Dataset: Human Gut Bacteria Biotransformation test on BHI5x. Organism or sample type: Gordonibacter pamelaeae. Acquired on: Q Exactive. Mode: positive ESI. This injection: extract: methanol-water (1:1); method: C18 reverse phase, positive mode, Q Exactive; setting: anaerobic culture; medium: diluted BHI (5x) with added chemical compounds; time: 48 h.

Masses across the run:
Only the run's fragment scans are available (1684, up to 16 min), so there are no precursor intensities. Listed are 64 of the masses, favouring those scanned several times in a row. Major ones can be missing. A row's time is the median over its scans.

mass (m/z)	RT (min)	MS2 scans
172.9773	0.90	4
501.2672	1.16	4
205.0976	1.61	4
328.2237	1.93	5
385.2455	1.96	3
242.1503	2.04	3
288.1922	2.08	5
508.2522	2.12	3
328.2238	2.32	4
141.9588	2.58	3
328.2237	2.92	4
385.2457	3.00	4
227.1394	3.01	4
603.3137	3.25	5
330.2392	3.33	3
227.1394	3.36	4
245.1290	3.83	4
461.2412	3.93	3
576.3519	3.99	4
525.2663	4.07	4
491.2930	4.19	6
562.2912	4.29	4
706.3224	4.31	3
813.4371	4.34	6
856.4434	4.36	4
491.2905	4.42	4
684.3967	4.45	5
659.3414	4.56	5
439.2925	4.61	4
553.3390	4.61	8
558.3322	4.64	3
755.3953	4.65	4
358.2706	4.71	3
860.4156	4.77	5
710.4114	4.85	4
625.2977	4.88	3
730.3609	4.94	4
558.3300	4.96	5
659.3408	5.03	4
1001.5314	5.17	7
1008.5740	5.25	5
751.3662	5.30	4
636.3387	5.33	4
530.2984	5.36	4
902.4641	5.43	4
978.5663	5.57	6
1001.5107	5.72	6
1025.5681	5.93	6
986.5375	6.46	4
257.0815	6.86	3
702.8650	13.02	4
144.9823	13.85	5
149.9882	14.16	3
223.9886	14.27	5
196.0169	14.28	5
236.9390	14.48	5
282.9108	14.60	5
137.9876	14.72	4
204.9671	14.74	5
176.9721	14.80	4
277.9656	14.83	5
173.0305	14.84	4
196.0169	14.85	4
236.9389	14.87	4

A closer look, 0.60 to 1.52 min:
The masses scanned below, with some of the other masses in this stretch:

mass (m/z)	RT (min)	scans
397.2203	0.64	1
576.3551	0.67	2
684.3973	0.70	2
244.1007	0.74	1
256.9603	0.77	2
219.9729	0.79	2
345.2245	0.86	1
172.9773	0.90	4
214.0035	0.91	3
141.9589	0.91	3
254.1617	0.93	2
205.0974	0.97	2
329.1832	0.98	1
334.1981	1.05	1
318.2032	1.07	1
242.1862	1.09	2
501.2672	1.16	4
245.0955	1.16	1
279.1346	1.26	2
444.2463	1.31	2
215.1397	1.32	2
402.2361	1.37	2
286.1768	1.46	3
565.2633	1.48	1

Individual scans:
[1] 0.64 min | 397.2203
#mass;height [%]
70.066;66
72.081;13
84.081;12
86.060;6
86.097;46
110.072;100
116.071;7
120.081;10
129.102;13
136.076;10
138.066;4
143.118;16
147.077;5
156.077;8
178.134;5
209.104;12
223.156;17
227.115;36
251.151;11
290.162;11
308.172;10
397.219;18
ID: C17H29N6O5+; most likely C17H28N6O5 as [M+H]+. No structure assigned. Estimated probability 0.79. Likely class: Polypeptides.
Peak formulas, by exact mass: 70.066 C4H8N+ | 72.081 C4H10N+ | 84.081 C5H10N+ | 86.060 C4H8NO+ | 86.097 C5H12N+ | 110.072 C5H8N3+ | 116.071 C5H10NO2+ | 120.081 C8H10N+ | 129.102 C6H13N2O+ | 136.076 C8H10NO+ | 138.066 C6H8N3O+ | 143.118 C7H15N2O+ | 147.077 C5H11N2O3+ | 156.077 C6H10N3O2+ | 178.134 C10H16N3+ | 209.104 C9H13N4O2+ | 223.156 C11H19N4O+ | 227.115 C9H15N4O3+ | 251.151 C12H19N4O2+ | 290.162 C14H20N5O2+ | 308.172 C14H22N5O3+ (C3H7NO2 lost) | 397.219 C17H29N6O5+ precursor

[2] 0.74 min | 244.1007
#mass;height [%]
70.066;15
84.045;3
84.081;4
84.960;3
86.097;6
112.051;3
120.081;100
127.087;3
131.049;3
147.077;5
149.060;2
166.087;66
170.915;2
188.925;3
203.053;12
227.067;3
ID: Formula C11H17NO3S ([M+H]+), rings plus double bonds: 4. No structure assigned.
Peak formulas, by exact mass: 70.066 C4H8N+ | 84.081 C5H10N+ | 86.097 C5H12N+ | 120.081 C8H10N+ | 166.087 C9H12NO2+ (C2H6OS lost)

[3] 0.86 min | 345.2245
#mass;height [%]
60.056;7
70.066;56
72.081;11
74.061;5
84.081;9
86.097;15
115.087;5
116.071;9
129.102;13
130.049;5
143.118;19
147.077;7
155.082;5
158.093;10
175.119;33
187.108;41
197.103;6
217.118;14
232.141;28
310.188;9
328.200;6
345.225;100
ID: C14H29N6O4+; most likely C14H28N6O4 as [M+H]+. No structure assigned. Estimated probability 0.92. Likely class: Polypeptides.
Peak formulas, by exact mass: 70.066 C4H8N+ | 72.081 C4H10N+ | 74.061 C3H8NO+ | 84.081 C5H10N+ | 86.097 C5H12N+ | 115.087 C5H11N2O+ | 116.071 C5H10NO2+ | 129.102 C6H13N2O+ | 130.049 C5H8NO3+ | 143.118 C7H15N2O+ | 147.077 C5H11N2O3+ | 155.082 C7H11N2O2+ | 158.093 C6H12N3O2+ | 175.119 C6H15N4O2+ | 187.108 C8H15N2O3+ | 197.103 C8H13N4O2+ | 217.118 C9H17N2O4+ | 232.141 C8H18N5O3+ | 310.188 C14H24N5O3+ (H2O + NH3 lost) | 345.225 C14H29N6O4+ precursor

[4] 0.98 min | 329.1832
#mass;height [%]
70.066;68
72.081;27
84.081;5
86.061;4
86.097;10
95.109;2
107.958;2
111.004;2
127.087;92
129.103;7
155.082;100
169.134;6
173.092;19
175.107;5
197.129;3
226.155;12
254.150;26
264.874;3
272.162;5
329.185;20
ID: C14H25N4O5+; most likely C14H24N4O5 as [M+H]+. No structure assigned. Estimated probability 1.00.
Peak formulas, by exact mass: 70.066 C4H8N+ | 72.081 C4H10N+ | 84.081 C5H10N+ | 86.097 C5H12N+ | 127.087 C6H11N2O+ | 129.103 C6H13N2O+ | 155.082 C7H11N2O2+ | 169.134 C9H17N2O+ | 173.092 C7H13N2O3+ | 175.107 C7H15N2O3+ | 226.155 C11H20N3O2+ | 254.150 C12H20N3O3+ (C2H5NO2 lost) | 329.185 C14H25N4O5+ precursor
Chance of each structure for C14H24N4O5 [M+H]+: CC(C)C(NC(=O)C1CCCN1C(=O)CN)C(=O)NCC(=O)O (in silico): 20% | not listed: 80%

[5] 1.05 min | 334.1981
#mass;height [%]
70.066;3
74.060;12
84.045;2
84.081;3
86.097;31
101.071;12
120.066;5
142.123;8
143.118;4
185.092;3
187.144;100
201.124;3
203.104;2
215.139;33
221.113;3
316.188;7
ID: C14H28N3O6+; most likely C14H27N3O6 as [M+H]+. No structure assigned. Estimated probability 0.99.
Peak formulas, by exact mass: 74.060 C3H8NO+ | 86.097 C5H12N+ | 101.071 C4H9N2O+ | 120.066 C4H10NO3+ | 142.123 C8H16NO+ | 143.118 C7H15N2O+ | 187.144 C9H19N2O2+ | 215.139 C10H19N2O3+ | 316.188 C14H26N3O5+ (H2O lost)
Chance of each structure for C14H27N3O6 [M+H]+: Thr-Leu-Thr, CC(C)CC(NC(=O)C(N)C(C)O)C(=O)NC(C(=O)O)C(C)O: 19% | Thr-Ile-Thr, CCC(C)C(NC(=O)C(N)C(C)O)C(=O)NC(C(=O)O)C(C)O: 11% | not listed: 70%

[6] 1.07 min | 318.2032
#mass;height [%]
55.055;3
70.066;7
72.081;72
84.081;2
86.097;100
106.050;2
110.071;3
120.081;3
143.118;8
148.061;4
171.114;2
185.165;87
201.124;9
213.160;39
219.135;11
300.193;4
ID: C14H28N3O5+; most likely C14H27N3O5 as [M+H]+. No structure assigned. Estimated probability 0.99. Likely class: Polypeptides.
Peak formulas, by exact mass: 70.066 C4H8N+ | 72.081 C4H10N+ | 86.097 C5H12N+ | 143.118 C7H15N2O+ | 185.165 C10H21N2O+ | 201.124 C9H17N2O3+ | 213.160 C11H21N2O2+ | 219.135 C9H19N2O4+ (C5H9NO lost) | 300.193 C14H26N3O4+ (H2O lost)
Chance of each structure for C14H27N3O5 [M+H]+: Val-Ile-Ser, CCC(C)C(NC(=O)C(N)C(C)C)C(=O)NC(CO)C(=O)O: 13% | Val-Leu-Ser, CC(C)CC(NC(=O)C(N)C(C)C)C(=O)NC(CO)C(=O)O: 6% | Ile-Val-Ser, CCC(C)C(N)C(=O)NC(C(=O)NC(CO)C(=O)O)C(C)C: 6% | Leu-Val-Ser, CC(C)CC(N)C(=O)NC(C(=O)NC(CO)C(=O)O)C(C)C: 3% | not listed: 72%

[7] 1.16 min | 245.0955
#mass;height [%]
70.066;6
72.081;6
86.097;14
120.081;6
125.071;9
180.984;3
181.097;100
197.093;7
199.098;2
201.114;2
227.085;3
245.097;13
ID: C10H17N2O3S+; most likely C10H16N2O3S as [M+H]+. No structure assigned. Estimated probability 0.96. Likely class: Carboxylic acids and derivatives.
Peak formulas, by exact mass: 70.066 C4H8N+ | 72.081 C4H10N+ | 86.097 C5H12N+ | 120.081 C8H10N+ | 125.071 C6H9N2O+ | 181.097 C9H13N2O2+ (CH4OS lost) | 197.093 C9H13N2O3+ (CH4S lost) | 245.097 C10H17N2O3S+ precursor
Chance of each structure for C10H16N2O3S [M+H]+: Cyclo(L-Pro-OMet), C[S+]([O-])CCC1NC(=O)C2CCCN2C1=O: 50% | not listed: 50%

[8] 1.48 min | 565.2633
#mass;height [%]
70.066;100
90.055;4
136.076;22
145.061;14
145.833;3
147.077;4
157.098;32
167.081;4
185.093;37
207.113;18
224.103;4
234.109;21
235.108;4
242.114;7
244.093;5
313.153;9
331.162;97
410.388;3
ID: C25H37N6O9+; most likely C25H36N6O9 as [M+H]+. No structure assigned. Estimated probability 1.00. Likely class: Polypeptides.
Peak formulas, by exact mass: 70.066 C4H8N+ | 90.055 C3H8NO2+ | 136.076 C8H10NO+ | 145.061 C5H9N2O3+ | 147.077 C5H11N2O3+ | 157.098 C7H13N2O2+ | 185.093 C8H13N2O3+ | 207.113 C11H15N2O2+ | 234.109 C8H16N3O5+ | 242.114 C10H16N3O4+ | 244.093 C9H14N3O5+ | 331.162 C13H23N4O6+
Chance of each structure for C25H36N6O9 [M+H]+: CC(N)C(=O)NC(Cc1ccc(O)cc1)C(=O)N1CCCC1C(=O)NC(CO)C(=O)NCC(=O)NC(C)C(=O)O (in silico): 17% | not listed: 83%

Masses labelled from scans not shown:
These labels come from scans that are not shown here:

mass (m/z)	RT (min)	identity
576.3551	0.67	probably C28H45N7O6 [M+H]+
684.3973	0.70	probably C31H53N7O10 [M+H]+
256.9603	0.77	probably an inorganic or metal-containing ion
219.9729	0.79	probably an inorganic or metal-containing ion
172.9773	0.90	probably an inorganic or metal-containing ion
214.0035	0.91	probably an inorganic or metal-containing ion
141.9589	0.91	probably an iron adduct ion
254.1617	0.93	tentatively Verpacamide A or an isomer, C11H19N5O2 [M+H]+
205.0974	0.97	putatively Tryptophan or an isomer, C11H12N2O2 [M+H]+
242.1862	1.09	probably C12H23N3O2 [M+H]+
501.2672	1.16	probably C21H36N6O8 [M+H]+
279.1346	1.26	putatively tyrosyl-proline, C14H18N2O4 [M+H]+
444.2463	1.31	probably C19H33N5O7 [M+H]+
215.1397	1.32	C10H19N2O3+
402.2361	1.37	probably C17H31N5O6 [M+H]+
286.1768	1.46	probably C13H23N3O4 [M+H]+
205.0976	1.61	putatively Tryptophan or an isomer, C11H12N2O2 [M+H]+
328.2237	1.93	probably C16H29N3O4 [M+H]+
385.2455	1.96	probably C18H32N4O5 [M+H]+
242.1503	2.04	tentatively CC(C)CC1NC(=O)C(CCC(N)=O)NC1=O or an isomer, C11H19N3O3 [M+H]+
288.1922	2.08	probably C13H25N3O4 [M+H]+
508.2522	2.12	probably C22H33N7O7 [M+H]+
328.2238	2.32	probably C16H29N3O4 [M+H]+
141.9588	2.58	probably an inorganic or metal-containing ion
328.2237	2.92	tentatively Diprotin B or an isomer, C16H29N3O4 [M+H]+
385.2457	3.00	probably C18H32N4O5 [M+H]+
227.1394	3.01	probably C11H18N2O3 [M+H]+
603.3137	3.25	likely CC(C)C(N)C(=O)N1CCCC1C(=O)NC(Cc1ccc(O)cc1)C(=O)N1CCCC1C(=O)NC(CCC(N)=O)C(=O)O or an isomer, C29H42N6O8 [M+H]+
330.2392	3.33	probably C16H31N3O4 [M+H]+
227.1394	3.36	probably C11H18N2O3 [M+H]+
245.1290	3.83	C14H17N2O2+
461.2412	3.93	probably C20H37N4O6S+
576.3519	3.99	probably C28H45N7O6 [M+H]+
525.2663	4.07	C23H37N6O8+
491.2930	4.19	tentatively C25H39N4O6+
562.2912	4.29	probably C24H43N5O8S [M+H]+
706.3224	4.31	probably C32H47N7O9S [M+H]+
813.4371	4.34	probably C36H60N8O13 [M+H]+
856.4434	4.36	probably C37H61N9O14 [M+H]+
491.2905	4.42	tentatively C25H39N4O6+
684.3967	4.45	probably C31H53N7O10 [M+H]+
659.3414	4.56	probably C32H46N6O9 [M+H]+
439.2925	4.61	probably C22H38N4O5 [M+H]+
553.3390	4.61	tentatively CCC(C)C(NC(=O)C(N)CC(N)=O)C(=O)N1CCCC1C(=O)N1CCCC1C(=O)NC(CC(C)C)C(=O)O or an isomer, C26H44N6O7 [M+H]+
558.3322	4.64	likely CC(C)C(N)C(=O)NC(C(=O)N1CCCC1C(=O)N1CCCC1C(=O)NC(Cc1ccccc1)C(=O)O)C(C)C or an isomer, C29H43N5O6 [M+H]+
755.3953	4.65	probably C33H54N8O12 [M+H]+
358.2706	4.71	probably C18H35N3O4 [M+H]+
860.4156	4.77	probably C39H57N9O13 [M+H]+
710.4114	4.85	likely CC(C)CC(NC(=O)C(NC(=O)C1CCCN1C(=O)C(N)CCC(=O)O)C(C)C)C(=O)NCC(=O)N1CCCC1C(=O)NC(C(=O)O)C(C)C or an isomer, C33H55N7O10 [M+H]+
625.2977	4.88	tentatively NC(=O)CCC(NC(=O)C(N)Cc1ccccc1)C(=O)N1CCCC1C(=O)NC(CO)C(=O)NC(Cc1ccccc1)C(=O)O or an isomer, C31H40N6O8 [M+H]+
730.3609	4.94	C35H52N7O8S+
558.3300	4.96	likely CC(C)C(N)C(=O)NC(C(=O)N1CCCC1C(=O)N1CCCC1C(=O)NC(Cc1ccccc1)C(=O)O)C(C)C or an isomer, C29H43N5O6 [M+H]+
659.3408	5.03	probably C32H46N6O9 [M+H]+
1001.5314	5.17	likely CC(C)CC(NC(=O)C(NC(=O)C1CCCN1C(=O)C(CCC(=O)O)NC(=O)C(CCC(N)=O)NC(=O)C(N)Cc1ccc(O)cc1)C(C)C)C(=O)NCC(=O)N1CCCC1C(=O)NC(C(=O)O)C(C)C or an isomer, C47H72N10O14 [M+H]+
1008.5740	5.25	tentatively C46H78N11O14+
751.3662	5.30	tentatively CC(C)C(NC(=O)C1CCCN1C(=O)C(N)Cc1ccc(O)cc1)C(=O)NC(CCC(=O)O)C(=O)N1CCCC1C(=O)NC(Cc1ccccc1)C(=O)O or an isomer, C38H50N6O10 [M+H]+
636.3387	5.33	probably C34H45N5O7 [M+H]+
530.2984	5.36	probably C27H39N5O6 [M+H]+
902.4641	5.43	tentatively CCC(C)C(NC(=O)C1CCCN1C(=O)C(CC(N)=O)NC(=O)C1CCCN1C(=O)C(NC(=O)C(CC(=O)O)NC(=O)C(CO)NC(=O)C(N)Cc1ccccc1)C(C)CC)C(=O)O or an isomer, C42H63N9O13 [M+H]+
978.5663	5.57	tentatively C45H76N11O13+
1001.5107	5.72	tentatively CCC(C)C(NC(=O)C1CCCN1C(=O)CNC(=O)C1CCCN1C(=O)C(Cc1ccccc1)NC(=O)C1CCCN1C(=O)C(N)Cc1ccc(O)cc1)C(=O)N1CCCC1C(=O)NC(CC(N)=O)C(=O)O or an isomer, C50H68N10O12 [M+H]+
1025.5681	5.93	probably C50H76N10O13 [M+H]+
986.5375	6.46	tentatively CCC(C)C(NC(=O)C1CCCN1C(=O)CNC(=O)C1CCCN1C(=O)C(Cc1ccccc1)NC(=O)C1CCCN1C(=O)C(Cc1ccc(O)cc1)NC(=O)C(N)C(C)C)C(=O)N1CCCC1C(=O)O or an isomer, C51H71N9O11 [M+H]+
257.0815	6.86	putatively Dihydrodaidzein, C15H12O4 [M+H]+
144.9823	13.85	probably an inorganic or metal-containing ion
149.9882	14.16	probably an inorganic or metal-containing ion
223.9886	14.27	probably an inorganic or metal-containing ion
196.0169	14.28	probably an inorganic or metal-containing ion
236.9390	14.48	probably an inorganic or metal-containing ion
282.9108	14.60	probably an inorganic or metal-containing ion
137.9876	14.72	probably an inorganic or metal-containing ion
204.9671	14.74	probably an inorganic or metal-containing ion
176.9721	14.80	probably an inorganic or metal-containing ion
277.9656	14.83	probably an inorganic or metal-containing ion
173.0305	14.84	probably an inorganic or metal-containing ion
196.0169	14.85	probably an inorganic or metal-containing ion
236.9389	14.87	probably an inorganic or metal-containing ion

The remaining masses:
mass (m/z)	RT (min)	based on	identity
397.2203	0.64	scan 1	probably C17H28N6O5 [M+H]+
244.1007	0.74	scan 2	probably C11H17NO3S [M+H]+
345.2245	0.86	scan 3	probably C14H28N6O4 [M+H]+
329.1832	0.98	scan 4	probably C14H24N4O5 [M+H]+
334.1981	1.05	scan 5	probably C14H27N3O6 [M+H]+
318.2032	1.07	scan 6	probably C14H27N3O5 [M+H]+
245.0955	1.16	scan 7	probably C10H16N2O3S [M+H]+
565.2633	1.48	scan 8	probably C25H36N6O9 [M+H]+
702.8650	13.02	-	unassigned